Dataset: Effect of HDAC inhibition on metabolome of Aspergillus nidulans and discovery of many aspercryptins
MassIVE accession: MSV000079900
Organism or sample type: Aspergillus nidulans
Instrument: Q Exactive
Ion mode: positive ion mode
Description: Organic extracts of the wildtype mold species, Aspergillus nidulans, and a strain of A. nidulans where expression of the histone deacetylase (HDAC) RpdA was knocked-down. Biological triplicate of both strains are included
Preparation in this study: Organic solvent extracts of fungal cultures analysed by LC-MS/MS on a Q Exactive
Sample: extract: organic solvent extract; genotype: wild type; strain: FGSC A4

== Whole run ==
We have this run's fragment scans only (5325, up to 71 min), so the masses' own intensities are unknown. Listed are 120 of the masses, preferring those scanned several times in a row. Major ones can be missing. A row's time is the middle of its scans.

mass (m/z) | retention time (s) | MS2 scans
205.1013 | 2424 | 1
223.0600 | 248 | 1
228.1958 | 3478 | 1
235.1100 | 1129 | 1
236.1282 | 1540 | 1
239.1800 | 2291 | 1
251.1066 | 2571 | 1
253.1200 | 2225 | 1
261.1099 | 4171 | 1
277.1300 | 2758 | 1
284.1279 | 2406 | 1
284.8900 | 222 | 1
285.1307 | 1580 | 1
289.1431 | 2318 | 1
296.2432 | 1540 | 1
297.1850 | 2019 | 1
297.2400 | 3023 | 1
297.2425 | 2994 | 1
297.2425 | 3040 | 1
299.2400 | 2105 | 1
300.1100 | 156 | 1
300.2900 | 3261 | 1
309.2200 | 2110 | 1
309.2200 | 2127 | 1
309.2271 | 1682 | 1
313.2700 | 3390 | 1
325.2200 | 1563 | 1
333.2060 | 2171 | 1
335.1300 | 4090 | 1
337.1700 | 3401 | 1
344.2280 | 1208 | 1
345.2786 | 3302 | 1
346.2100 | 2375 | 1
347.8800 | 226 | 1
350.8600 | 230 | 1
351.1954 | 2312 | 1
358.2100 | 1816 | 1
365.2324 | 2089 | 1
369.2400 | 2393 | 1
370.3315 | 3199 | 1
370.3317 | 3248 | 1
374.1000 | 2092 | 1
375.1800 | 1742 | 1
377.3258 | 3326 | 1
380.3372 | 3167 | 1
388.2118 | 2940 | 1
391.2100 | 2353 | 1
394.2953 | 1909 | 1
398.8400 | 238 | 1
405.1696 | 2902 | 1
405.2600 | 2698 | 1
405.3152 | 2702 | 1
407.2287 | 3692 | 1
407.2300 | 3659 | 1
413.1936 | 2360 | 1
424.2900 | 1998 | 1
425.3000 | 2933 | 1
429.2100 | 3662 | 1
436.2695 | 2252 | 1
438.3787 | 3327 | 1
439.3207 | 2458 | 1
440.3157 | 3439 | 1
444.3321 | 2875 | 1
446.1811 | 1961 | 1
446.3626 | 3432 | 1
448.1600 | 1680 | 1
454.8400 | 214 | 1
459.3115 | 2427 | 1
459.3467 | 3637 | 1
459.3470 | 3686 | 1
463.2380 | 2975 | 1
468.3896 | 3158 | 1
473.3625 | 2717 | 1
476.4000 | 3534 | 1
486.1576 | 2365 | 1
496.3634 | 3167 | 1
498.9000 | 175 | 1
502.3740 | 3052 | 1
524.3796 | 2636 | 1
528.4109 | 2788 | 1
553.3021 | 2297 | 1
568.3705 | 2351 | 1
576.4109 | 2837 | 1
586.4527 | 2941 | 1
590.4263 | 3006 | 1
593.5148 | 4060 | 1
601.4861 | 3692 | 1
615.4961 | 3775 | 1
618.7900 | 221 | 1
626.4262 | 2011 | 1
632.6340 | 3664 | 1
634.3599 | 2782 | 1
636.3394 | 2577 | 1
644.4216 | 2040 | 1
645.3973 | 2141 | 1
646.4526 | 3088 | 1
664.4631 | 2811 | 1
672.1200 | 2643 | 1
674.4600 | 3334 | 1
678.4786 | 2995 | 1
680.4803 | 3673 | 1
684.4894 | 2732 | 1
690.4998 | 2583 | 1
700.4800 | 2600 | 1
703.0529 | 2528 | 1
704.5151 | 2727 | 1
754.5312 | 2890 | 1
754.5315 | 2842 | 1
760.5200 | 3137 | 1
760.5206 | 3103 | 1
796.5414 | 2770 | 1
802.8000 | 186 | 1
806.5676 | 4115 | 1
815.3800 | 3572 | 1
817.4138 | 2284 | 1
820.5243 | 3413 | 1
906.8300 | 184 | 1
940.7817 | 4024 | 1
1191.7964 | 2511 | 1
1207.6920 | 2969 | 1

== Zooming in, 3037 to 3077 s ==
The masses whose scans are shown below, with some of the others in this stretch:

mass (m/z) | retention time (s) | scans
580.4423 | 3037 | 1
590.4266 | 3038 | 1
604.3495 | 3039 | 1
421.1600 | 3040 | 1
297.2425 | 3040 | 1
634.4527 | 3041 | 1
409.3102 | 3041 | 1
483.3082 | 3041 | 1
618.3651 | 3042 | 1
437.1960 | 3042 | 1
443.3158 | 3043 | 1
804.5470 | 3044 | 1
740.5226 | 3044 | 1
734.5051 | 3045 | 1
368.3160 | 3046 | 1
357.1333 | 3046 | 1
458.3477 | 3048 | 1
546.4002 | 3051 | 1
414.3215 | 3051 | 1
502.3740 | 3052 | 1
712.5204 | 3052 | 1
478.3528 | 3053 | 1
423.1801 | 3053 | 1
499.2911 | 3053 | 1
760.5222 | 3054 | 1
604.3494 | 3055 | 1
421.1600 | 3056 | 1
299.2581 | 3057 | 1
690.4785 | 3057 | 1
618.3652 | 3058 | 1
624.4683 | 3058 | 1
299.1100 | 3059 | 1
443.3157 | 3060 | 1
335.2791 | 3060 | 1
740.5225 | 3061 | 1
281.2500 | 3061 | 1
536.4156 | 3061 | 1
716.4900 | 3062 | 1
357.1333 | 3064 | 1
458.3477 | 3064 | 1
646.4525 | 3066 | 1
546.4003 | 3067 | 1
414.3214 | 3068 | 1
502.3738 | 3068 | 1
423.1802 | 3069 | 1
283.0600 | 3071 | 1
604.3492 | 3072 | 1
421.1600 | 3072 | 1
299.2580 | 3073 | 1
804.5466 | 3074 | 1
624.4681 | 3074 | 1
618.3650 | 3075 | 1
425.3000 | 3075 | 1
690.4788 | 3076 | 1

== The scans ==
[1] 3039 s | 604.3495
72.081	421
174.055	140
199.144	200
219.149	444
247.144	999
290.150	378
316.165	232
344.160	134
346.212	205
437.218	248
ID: [M+H]+ of C34H45N5O5; a weak lead is Nidulanin A, C=CC(C)(C)Nc1ccccc1C(=O)CC1NC(=O)C(C(C)C)NC(=O)C(C(C)C)NC(=O)C(Cc2ccccc2)NC1=O or something close to it. Class: Carboxylic acids and derivatives.
Candidates for C34H45N5O5 [M+H]+, with the chance of each: Nidulanin A, C=CC(C)(C)Nc1ccccc1C(=O)CC1NC(=O)C(C(C)C)NC(=O)C(C(C)C)NC(=O)C(Cc2ccccc2)NC1=O 0.39 | C=CC(C)(C)Nc1ccccc1C(=O)CC1NC(=O)C(Cc2ccccc2)NC(=O)C(C(C)C)NC(=O)C(C(C)C)NC1=O 0.16 | none of these 0.45
Annotated peaks: m/z 72.081 C4H10N+ | m/z 174.055 C10H8NO2+ | m/z 199.144 C10H19N2O2+ | m/z 219.149 C13H19N2O+ | m/z 247.144 C14H19N2O2+ | m/z 290.150 C15H20N3O3+ | m/z 316.165 C17H22N3O3+ | m/z 344.160 C18H22N3O4+ | m/z 346.212 C19H28N3O3+ | m/z 437.218 C24H29N4O4+

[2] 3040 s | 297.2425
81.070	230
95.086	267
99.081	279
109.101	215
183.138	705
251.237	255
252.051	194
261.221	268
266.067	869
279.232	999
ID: C18H33O3+; most likely C18H32O3 as [M+H]+. No structure assigned.
Annotated peaks: m/z 81.070 C6H9+ | m/z 95.086 C7H11+ | m/z 99.081 C6H11O+ | m/z 109.101 C8H13+ | m/z 183.138 C11H19O2+ | m/z 251.237 C17H31O+ | m/z 261.221 C18H29O+ | m/z 279.232 C18H31O2+

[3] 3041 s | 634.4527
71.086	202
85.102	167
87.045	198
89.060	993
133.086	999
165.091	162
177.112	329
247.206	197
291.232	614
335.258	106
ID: Putatively Nonoxynol-9 (C33H60O10, [M+NH4]+): CCCCCCCCCc1ccc(OCCOCCOCCOCCOCCOCCOCCOCCOCCO)cc1.
Annotated peaks: m/z 71.086 C5H11+ (piece *CCCCC) | m/z 85.102 C6H13+ (piece *CCCCCC) | m/z 87.045 C4H7O2+ | m/z 89.060 C4H9O2+ (piece *CCOCCO) | m/z 133.086 C6H13O3+ (piece *CCOCCOCCO) | m/z 165.091 C10H13O2+ | m/z 177.112 C8H17O4+ (piece *CCOCCOCCOCCO) | m/z 247.206 C17H27O+ (piece *CCOc1ccc(CCCCCCCCC)cc1) | m/z 291.232 C19H31O2+ (piece *CCOCCOc1ccc(CCCCCCCCC)cc1) | m/z 335.258 C21H35O3+ (piece *CCOCCOCCOc1ccc(CCCCCCCCC)cc1)

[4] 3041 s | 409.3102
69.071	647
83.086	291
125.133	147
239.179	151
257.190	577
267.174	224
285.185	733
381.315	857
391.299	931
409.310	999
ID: Composition C28H41O2+; not identified further.
Annotated peaks: m/z 69.071 C5H9+ | m/z 83.086 C6H11+ | m/z 125.133 C9H17+ | m/z 239.179 C18H23+ | m/z 257.190 C18H25O+ | m/z 267.174 C19H23O+ | m/z 285.185 C19H25O2+ | m/z 381.315 C27H41O+ | m/z 391.299 C28H39O+ | m/z 409.310 C28H41O2+ (precursor)

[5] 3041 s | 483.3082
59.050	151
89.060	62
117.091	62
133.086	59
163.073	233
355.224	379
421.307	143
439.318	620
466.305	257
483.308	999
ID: C28H44NaO5+; most likely C28H44O5 as [M+Na]+. No structure assigned.
Annotated peaks: m/z 59.050 C3H7O+ | m/z 117.091 C6H13O2+ | m/z 163.073 C8H12NaO2+ | m/z 355.224 C21H32NaO3+ | m/z 421.307 C27H42NaO2+ | m/z 439.318 C27H44NaO3+ | m/z 466.305 C28H43NaO4+• | m/z 483.308 C28H44NaO5+ (precursor)

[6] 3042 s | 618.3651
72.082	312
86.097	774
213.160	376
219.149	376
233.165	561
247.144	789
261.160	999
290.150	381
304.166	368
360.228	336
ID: C35H48N5O5+; most likely C35H47N5O5 as [M+H]+. No structure assigned. Class: Carboxylic acids and derivatives.
Annotated peaks: m/z 72.082 C4H10N+ | m/z 86.097 C5H12N+ | m/z 213.160 C11H21N2O2+ | m/z 219.149 C13H19N2O+ | m/z 233.165 C14H21N2O+ | m/z 247.144 C14H19N2O2+ | m/z 261.160 C15H21N2O2+ | m/z 290.150 C15H20N3O3+ | m/z 304.166 C16H22N3O3+ | m/z 360.228 C20H30N3O3+

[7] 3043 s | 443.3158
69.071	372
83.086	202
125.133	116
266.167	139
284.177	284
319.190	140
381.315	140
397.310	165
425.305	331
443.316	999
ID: Composition C28H43O4+; not identified further.
Annotated peaks: m/z 69.071 C5H9+ | m/z 83.086 C6H11+ | m/z 125.133 C9H17+ | m/z 266.167 C19H22O+• | m/z 284.177 C19H24O2+• | m/z 319.190 C19H27O4+ | m/z 381.315 C27H41O+ | m/z 397.310 C27H41O2+ | m/z 425.305 C28H41O3+ | m/z 443.316 C28H43O4+ (precursor)

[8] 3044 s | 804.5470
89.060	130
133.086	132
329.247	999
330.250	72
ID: Small ions: 133.086 C6H13O3+, 89.060 C4H9O2+. Formula: undetermined. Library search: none.

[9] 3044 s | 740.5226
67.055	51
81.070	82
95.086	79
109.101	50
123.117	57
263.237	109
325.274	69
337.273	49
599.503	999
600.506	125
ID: Fragments are those of a phosphatidylethanolamine. Mass fits PE 36:4, C41H74NO8P, as [M+H]+.
Annotated peaks: m/z 67.055 C5H7+ | m/z 81.070 C6H9+ | m/z 95.086 C7H11+ | m/z 109.101 C8H13+ | m/z 123.117 C9H15+ | m/z 263.237 C18H31O+ | m/z 325.274 C20H37O3+ | m/z 599.503 C39H67O4+

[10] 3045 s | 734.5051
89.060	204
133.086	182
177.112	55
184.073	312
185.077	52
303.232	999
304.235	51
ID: Small ions: 133.086 C6H13O3+, 89.060 C4H9O2+. Formula: undetermined. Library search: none.

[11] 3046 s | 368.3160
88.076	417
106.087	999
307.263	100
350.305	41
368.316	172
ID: Likely the lipid FA 18:2 amide of diethanolamine (C22H41NO3, [M+H]+).
Annotated peaks: m/z 88.076 C4H10NO+ | m/z 106.087 C4H12NO2+ | m/z 307.263 C20H35O2+ | m/z 350.305 C22H40NO2+ | m/z 368.316 C22H42NO3+ (precursor)

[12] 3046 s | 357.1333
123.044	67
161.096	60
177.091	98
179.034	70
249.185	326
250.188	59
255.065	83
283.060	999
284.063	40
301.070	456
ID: C20H21O6+; most likely C20H20O6 as [M+H]+. No structure assigned.
Annotated peaks: m/z 123.044 C7H7O2+ | m/z 161.096 C11H13O+ | m/z 177.091 C11H13O2+ | m/z 179.034 C9H7O4+ | m/z 255.065 C15H11O4+ | m/z 283.060 C16H11O5+ | m/z 301.070 C16H13O6+

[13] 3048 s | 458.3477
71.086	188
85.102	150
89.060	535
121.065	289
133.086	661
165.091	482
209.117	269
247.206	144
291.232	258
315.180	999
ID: C25H48NO6+; most likely C25H44O6 as [M+NH4]+. No structure assigned. Class: Benzene and substituted derivatives.
Candidates for C25H44O6 [M+NH4]+, with the chance of each: CCCCCCC(C)(C)c1ccc(OCCOCCOCCOCCOCCO)cc1 0.28 | CCCCCCCCCc1ccc(OCCOCCOCCOCCOCCO)cc1 0.14 | none of these 0.58
Annotated peaks: m/z 71.086 C5H11+ | m/z 85.102 C6H13+ | m/z 121.065 C8H9O+ | m/z 165.091 C10H13O2+ | m/z 209.117 C12H17O3+ | m/z 247.206 C17H27O+ | m/z 315.180 C16H27O6+

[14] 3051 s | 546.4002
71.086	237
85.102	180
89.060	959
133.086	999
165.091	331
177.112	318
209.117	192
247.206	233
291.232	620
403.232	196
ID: [M+NH4]+ of C29H52O8; a weak lead is CCCCCCCCCc1ccc(OCCOCCOCCOCCOCCOCCOCCO)cc1 or something close to it. Class: Benzene and substituted derivatives.
Candidates for C29H52O8 [M+NH4]+, with the chance of each: CCCCCCCCCc1ccc(OCCOCCOCCOCCOCCOCCOCCO)cc1 0.22 | CCCCCCC(C)(C)c1ccc(OCCOCCOCCOCCOCCOCCOCCO)cc1 0.18 | none of these 0.60
Annotated peaks: m/z 71.086 C5H11+ | m/z 85.102 C6H13+ | m/z 165.091 C10H13O2+ | m/z 209.117 C12H17O3+ | m/z 247.206 C17H27O+ | m/z 291.232 C19H31O2+ | m/z 403.232 C20H35O8+

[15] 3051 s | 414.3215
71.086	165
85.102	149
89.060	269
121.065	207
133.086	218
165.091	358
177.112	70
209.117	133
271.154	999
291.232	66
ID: Composition C23H44NO5+; not identified further.
Annotated peaks: m/z 71.086 C5H11+ | m/z 85.102 C6H13+ | m/z 121.065 C8H9O+ | m/z 165.091 C10H13O2+ | m/z 209.117 C12H17O3+

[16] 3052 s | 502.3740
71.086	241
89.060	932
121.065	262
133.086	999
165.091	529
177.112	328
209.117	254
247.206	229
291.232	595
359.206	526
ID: C27H52NO7+; most likely C27H48O7 as [M+NH4]+. No structure assigned.
Candidates for C27H48O7 [M+NH4]+, with the chance of each: CCCCCCC(C)(C)c1ccc(OCCOCCOCCOCCOCCOCCO)cc1 0.21 | CCCCCCCCCc1ccc(OCCOCCOCCOCCOCCOCCO)cc1 0.14 | none of these 0.65
Annotated peaks: m/z 71.086 C5H11+ | m/z 121.065 C8H9O+ | m/z 165.091 C10H13O2+ | m/z 209.117 C12H17O3+ | m/z 247.206 C17H27O+ | m/z 359.206 C18H31O7+

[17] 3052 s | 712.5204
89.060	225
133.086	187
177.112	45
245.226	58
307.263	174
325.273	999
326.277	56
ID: C36H74NO12+; most likely C36H70O12 as [M+NH4]+. No structure assigned.
Annotated peaks: m/z 89.060 C4H9O2+ | m/z 133.086 C6H13O3+ | m/z 177.112 C8H17O4+ | m/z 245.226 C18H29+ | m/z 307.263 C20H35O2+ | m/z 325.273 C20H37O3+

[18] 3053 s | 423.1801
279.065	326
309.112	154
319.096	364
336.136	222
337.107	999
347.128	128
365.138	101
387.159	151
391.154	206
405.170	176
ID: C25H27O6+; most likely C25H26O6 as [M+H]+. No structure assigned.
Annotated peaks: m/z 279.065 C17H11O4+ | m/z 309.112 C19H17O4+ | m/z 319.096 C20H15O4+ | m/z 336.136 C21H20O4+• | m/z 337.107 C20H17O5+ | m/z 347.128 C22H19O4+ | m/z 365.138 C22H21O5+ | m/z 387.159 C25H23O4+ | m/z 391.154 C24H23O5+ | m/z 405.170 C25H25O5+

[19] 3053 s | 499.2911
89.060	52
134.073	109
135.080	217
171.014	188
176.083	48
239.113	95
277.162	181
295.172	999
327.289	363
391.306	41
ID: Small ions: 135.080 C9H11O+, 89.060 C4H9O2+. Formula: undetermined. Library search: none.

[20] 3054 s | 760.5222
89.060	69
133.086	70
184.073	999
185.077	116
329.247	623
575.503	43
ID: Small ions: 133.086 C6H13O3+, 89.060 C4H9O2+. Formula: undetermined. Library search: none.

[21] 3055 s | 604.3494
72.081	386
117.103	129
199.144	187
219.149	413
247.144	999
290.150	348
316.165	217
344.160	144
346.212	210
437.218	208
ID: [M+H]+ of C34H45N5O5; a weak lead is Nidulanin A, C=CC(C)(C)Nc1ccccc1C(=O)CC1NC(=O)C(C(C)C)NC(=O)C(C(C)C)NC(=O)C(Cc2ccccc2)NC1=O or something close to it.
Candidates for C34H45N5O5 [M+H]+, with the chance of each: Nidulanin A, C=CC(C)(C)Nc1ccccc1C(=O)CC1NC(=O)C(C(C)C)NC(=O)C(C(C)C)NC(=O)C(Cc2ccccc2)NC1=O 0.39 | C=CC(C)(C)Nc1ccccc1C(=O)CC1NC(=O)C(Cc2ccccc2)NC(=O)C(C(C)C)NC(=O)C(C(C)C)NC1=O 0.16 | none of these 0.45
Annotated peaks: m/z 72.081 C4H10N+ | m/z 117.103 C5H13N2O+ | m/z 199.144 C10H19N2O2+ | m/z 219.149 C13H19N2O+ | m/z 247.144 C14H19N2O2+ | m/z 290.150 C15H20N3O3+ | m/z 316.165 C17H22N3O3+ | m/z 344.160 C18H22N3O4+ | m/z 346.212 C19H28N3O3+ | m/z 437.218 C24H29N4O4+

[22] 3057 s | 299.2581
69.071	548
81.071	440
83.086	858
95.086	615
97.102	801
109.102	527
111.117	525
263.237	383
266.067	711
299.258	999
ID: C18H35O3+; most likely C18H34O3 as [M+H]+. No structure assigned.
Candidates for C18H34O3 [M+H]+, with the chance of each: FA 18:1+1O, CCCCCCCCC1OC1CCCCCCCC(=O)O 0.15 | 10-Oxooctadecanoic acid, CCCCCCCCC(=O)CCCCCCCCC(=O)O 0.05 | 12-Oxooctadecanoic acid, CCCCCCC(=O)CCCCCCCCCCC(=O)O 0.04 | none of these 0.76
Annotated peaks: m/z 69.071 C5H9+ | m/z 81.071 C6H9+ | m/z 83.086 C6H11+ | m/z 95.086 C7H11+ | m/z 97.102 C7H13+ | m/z 109.102 C8H13+ | m/z 111.117 C8H15+ | m/z 263.237 C18H31O+ | m/z 299.258 C18H35O3+ (precursor)

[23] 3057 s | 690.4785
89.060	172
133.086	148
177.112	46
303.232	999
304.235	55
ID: Ion formula probably C34H69NNaO11+. Another ion of the same compound would help confirm this.
Annotated peaks: m/z 89.060 C4H9O2+ | m/z 133.086 C6H13O3+ | m/z 177.112 C8H17O4+ | m/z 303.232 C20H31O2+

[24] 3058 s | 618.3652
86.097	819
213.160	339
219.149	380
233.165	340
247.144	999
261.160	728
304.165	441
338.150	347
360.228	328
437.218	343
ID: C35H48N5O5+; most likely C35H47N5O5 as [M+H]+. No structure assigned. Class: Carboxylic acids and derivatives.
Annotated peaks: m/z 86.097 C5H12N+ | m/z 213.160 C11H21N2O2+ | m/z 219.149 C13H19N2O+ | m/z 233.165 C14H21N2O+ | m/z 247.144 C14H19N2O2+ | m/z 261.160 C15H21N2O2+ | m/z 304.165 C16H22N3O3+ | m/z 338.150 C19H20N3O3+ | m/z 360.228 C20H30N3O3+ | m/z 437.218 C24H29N4O4+

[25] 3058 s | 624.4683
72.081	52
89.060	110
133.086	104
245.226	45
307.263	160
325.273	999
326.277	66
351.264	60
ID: C32H66NO10+; most likely C32H62O10 as [M+NH4]+. No structure assigned.
Annotated peaks: m/z 89.060 C4H9O2+ | m/z 133.086 C6H13O3+ | m/z 245.226 C18H29+ | m/z 307.263 C20H35O2+ | m/z 325.273 C20H37O3+

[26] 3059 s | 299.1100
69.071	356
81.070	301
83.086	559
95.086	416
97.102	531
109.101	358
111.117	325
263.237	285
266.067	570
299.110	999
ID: Ion formula probably C12H20NaO7+.
Annotated peaks: m/z 69.071 C5H9+ | m/z 81.070 C6H9+ | m/z 83.086 C6H11+ | m/z 95.086 C7H11+ | m/z 97.102 C7H13+ | m/z 109.101 C8H13+ | m/z 111.117 C8H15+ | m/z 299.110 C12H20NaO7+ (precursor)

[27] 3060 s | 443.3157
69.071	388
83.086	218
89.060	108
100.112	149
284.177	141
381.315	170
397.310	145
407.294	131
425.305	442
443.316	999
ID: C28H43O4+; most likely C28H42O4 as [M+H]+. No structure assigned.
Annotated peaks: m/z 69.071 C5H9+ | m/z 83.086 C6H11+ | m/z 284.177 C19H24O2+• | m/z 381.315 C27H41O+ | m/z 397.310 C27H41O2+ | m/z 407.294 C28H39O2+ | m/z 443.316 C28H43O4+ (precursor)

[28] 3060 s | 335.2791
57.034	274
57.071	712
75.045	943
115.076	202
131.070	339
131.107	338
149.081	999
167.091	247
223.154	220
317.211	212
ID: Ranked ion formulas (unconfirmed): C18H39O5+, score 0.81. Top candidate: [M+H]+ of C18H38O5. Assuming C18H39O5+: fragment formulas: 223.154 C10H23O5+, 167.091 C6H15O5+, 149.081 C6H13O4+, 131.107 C7H15O2+, 131.070 C6H11O3+, 115.076 C6H11O2+, 75.045 C3H7O2+, 57.071 C4H9+, 57.034 C3H5O+. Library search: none.

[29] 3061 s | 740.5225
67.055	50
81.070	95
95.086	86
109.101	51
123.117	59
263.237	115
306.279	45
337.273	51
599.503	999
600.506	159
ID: Fragments are those of a phosphatidylethanolamine. Mass fits PE 36:4, C41H74NO8P, as [M+H]+.
Annotated peaks: m/z 67.055 C5H7+ | m/z 81.070 C6H9+ | m/z 95.086 C7H11+ | m/z 109.101 C8H13+ | m/z 123.117 C9H15+ | m/z 263.237 C18H31O+ | m/z 306.279 C20H36NO+ | m/z 337.273 C21H37O3+ | m/z 599.503 C39H67O4+

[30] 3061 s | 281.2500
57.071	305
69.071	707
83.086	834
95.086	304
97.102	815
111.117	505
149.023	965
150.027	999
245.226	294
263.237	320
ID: Small ions: 83.086 C6H11+, 69.071 C5H9+. Formula: undetermined. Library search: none.

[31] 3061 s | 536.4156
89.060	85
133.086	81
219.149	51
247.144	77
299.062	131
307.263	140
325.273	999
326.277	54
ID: C28H58NO8+; most likely C28H54O8 as [M+NH4]+. No structure assigned. Some main peaks are unassigned, so the spectrum may be mixed.

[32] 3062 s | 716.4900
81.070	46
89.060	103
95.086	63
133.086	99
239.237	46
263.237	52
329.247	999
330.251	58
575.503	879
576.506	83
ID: Small ions: 133.086 C6H13O3+, 95.086 C7H11+, 89.060 C4H9O2+. Formula: undetermined. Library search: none.

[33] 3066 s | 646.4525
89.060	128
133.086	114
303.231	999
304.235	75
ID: C34H64NO10+; most likely C34H60O10 as [M+NH4]+. No structure assigned.

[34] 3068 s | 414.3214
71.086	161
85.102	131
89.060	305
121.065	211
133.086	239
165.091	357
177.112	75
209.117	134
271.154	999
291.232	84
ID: Composition C23H44NO5+; not identified further.
Annotated peaks: m/z 71.086 C5H11+ | m/z 85.102 C6H13+ | m/z 121.065 C8H9O+ | m/z 165.091 C10H13O2+ | m/z 209.117 C12H17O3+ | m/z 271.154 C14H23O5+

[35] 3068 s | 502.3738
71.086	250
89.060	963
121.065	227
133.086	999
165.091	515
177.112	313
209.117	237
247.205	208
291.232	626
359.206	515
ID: C27H52NO7+; most likely C27H48O7 as [M+NH4]+. No structure assigned.
Candidates for C27H48O7 [M+NH4]+, with the chance of each: CCCCCCC(C)(C)c1ccc(OCCOCCOCCOCCOCCOCCO)cc1 0.21 | CCCCCCCCCc1ccc(OCCOCCOCCOCCOCCOCCO)cc1 0.14 | none of these 0.65
Annotated peaks: m/z 71.086 C5H11+ | m/z 121.065 C8H9O+ | m/z 165.091 C10H13O2+ | m/z 209.117 C12H17O3+ | m/z 247.205 C17H27O+

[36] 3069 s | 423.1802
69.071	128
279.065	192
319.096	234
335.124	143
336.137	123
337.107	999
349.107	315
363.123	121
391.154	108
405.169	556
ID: C25H27O6+; most likely C25H26O6 as [M+H]+. No structure assigned.
Annotated peaks: m/z 69.071 C5H9+ | m/z 279.065 C17H11O4+ | m/z 319.096 C20H15O4+ | m/z 336.137 C21H20O4+• | m/z 337.107 C20H17O5+ | m/z 349.107 C21H17O5+ | m/z 363.123 C22H19O5+ | m/z 391.154 C24H23O5+ | m/z 405.169 C25H25O5+

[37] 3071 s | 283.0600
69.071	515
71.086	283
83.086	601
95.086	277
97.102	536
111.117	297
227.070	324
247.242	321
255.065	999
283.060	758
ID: Composition C16H11O5+; not identified further.

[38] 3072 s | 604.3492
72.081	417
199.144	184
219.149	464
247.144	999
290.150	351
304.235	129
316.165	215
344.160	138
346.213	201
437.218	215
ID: [M+H]+ of C34H45N5O5; a weak lead is Nidulanin A, C=CC(C)(C)Nc1ccccc1C(=O)CC1NC(=O)C(C(C)C)NC(=O)C(C(C)C)NC(=O)C(Cc2ccccc2)NC1=O or something close to it. Class: Carboxylic acids and derivatives.
Candidates for C34H45N5O5 [M+H]+, with the chance of each: Nidulanin A, C=CC(C)(C)Nc1ccccc1C(=O)CC1NC(=O)C(C(C)C)NC(=O)C(C(C)C)NC(=O)C(Cc2ccccc2)NC1=O 0.39 | C=CC(C)(C)Nc1ccccc1C(=O)CC1NC(=O)C(Cc2ccccc2)NC(=O)C(C(C)C)NC(=O)C(C(C)C)NC1=O 0.16 | none of these 0.45
Annotated peaks: m/z 72.081 C4H10N+ | m/z 199.144 C10H19N2O2+ | m/z 219.149 C13H19N2O+ | m/z 247.144 C14H19N2O2+ | m/z 290.150 C15H20N3O3+ | m/z 304.235 C13H30N5O3+ | m/z 316.165 C17H22N3O3+ | m/z 344.160 C18H22N3O4+ | m/z 346.213 C19H28N3O3+ | m/z 437.218 C24H29N4O4+

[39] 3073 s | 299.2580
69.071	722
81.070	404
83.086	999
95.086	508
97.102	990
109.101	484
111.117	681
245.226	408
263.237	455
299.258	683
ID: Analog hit: FA 18:2 | [M+H]+ | delta +18.0106 | +H2O. That gives C18H35O3+. Suggests water added: a hydrated form, or a less dehydrated ion of the same compound. The formula is firmer than the structure.
Annotated peaks: m/z 69.071 C5H9+ | m/z 81.070 C6H9+ | m/z 83.086 C6H11+ | m/z 95.086 C7H11+ | m/z 97.102 C7H13+ | m/z 109.101 C8H13+ | m/z 111.117 C8H15+ | m/z 245.226 C18H29+ | m/z 263.237 C18H31O+ | m/z 299.258 C18H35O3+ (precursor)

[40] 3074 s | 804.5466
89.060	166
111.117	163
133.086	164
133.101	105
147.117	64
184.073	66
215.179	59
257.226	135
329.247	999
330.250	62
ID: Small ions: 147.117 C11H15+, 133.101 C10H13+, 133.086 C6H13O3+, 111.117 C8H15+, 89.060 C4H9O2+. Formula: undetermined. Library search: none.

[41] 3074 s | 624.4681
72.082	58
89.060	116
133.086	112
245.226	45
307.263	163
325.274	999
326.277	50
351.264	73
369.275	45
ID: C32H66NO10+; most likely C32H62O10 as [M+NH4]+. No structure assigned.
Annotated peaks: m/z 89.060 C4H9O2+ | m/z 133.086 C6H13O3+ | m/z 245.226 C18H29+ | m/z 307.263 C20H35O2+ | m/z 325.274 C20H37O3+

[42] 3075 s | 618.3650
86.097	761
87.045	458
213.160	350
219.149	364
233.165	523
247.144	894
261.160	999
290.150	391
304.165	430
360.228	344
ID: C35H48N5O5+; most likely C35H47N5O5 as [M+H]+. No structure assigned. Class: Carboxylic acids and derivatives.
Annotated peaks: m/z 86.097 C5H12N+ | m/z 87.045 C4H7O2+ | m/z 213.160 C11H21N2O2+ | m/z 219.149 C13H19N2O+ | m/z 233.165 C14H21N2O+ | m/z 247.144 C14H19N2O2+ | m/z 261.160 C15H21N2O2+ | m/z 290.150 C15H20N3O3+ | m/z 304.165 C16H22N3O3+ | m/z 360.228 C20H30N3O3+

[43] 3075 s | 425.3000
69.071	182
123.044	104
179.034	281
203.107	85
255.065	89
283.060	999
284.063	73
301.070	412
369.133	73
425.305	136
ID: Small ions: 123.044 C7H7O2+, 69.071 C5H9+. Formula: undetermined. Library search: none.

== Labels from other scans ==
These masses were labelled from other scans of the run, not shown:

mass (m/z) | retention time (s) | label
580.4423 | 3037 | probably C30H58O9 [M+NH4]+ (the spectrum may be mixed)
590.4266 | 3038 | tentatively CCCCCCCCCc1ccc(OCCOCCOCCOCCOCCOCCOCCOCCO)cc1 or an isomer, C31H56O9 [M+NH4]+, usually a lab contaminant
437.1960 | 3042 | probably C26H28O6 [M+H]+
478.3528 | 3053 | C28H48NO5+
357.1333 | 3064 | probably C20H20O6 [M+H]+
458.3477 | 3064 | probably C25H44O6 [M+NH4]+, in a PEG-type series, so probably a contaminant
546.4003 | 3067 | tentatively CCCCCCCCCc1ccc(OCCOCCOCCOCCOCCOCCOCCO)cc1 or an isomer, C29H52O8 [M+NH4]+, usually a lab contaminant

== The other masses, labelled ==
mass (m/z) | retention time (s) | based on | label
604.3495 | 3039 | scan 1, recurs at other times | tentatively Nidulanin A or an isomer, C34H45N5O5 [M+H]+ (perhaps background, or a peak's tail)
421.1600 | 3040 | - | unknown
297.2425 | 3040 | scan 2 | probably C18H32O3 [M+H]+
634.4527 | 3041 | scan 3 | putatively Nonoxynol-9, C33H60O10 [M+NH4]+, usually a lab contaminant
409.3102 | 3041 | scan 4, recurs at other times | C28H41O2+ (perhaps background, or a peak's tail)
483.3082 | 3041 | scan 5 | probably C28H44O5 [M+Na]+
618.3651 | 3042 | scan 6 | probably C35H47N5O5 [M+H]+
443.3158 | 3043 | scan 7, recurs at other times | C28H43O4+ (perhaps background, or a peak's tail)
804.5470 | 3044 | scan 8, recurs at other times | unknown (perhaps background, or a peak's tail)
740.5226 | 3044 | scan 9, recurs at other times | PE 36:4, C41H74NO8P [M+H]+ (perhaps background, or a peak's tail)
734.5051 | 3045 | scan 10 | unknown
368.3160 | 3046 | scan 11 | likely FA 18:2 amide of diethanolamine, C22H41NO3 [M+H]+, usually a lab contaminant
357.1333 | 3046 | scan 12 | probably C20H20O6 [M+H]+
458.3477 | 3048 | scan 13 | probably C25H44O6 [M+NH4]+, in a PEG-type series, so probably a contaminant
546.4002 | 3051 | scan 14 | tentatively CCCCCCCCCc1ccc(OCCOCCOCCOCCOCCOCCOCCO)cc1 or an isomer, C29H52O8 [M+NH4]+, usually a lab contaminant
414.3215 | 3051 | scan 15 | C23H44NO5+, in a PEG-type series, so probably a contaminant
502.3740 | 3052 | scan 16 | probably C27H48O7 [M+NH4]+, in a PEG-type series, so probably a contaminant
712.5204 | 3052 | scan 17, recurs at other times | probably C36H70O12 [M+NH4]+ (perhaps background, or a peak's tail)
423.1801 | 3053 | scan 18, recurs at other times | probably C25H26O6 [M+H]+ (perhaps background, or a peak's tail)
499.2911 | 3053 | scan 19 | unknown
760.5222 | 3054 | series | probably an ethoxylated polymer, one of a series with steps of C2H4O
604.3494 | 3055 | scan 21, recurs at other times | tentatively Nidulanin A or an isomer, C34H45N5O5 [M+H]+ (perhaps background, or a peak's tail)
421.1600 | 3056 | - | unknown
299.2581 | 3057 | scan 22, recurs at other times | probably C18H34O3 [M+H]+ (perhaps background, or a peak's tail)
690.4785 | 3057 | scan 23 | tentatively C34H69NNaO11+
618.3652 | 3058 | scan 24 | probably C35H47N5O5 [M+H]+
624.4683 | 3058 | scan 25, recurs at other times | probably C32H62O10 [M+NH4]+ (perhaps background, or a peak's tail)
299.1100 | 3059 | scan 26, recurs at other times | tentatively C12H20NaO7+ (perhaps background, or a peak's tail)
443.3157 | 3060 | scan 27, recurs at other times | probably C28H42O4 [M+H]+ (perhaps background, or a peak's tail)
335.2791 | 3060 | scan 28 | unknown
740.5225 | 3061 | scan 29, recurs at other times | PE 36:4, C41H74NO8P [M+H]+ (perhaps background, or a peak's tail)
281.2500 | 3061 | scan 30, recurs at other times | unknown (perhaps background, or a peak's tail)
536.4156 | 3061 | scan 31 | probably C28H54O8 [M+NH4]+ (the spectrum may be mixed)
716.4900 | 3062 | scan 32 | unknown
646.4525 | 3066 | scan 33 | probably C34H60O10 [M+NH4]+
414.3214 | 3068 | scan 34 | C23H44NO5+, in a PEG-type series, so probably a contaminant
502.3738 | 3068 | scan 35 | probably C27H48O7 [M+NH4]+, in a PEG-type series, so probably a contaminant
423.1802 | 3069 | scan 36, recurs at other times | probably C25H26O6 [M+H]+ (perhaps background, or a peak's tail)
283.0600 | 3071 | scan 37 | probably C16H11O5+
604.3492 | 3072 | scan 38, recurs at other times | tentatively Nidulanin A or an isomer, C34H45N5O5 [M+H]+ (perhaps background, or a peak's tail)
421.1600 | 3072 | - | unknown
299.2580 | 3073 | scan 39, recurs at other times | C18H35O3+ (perhaps background, or a peak's tail)
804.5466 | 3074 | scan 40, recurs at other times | unknown (perhaps background, or a peak's tail)
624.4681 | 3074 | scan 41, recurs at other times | probably C32H62O10 [M+NH4]+ (perhaps background, or a peak's tail)
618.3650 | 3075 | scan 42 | probably C35H47N5O5 [M+H]+
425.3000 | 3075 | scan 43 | unknown
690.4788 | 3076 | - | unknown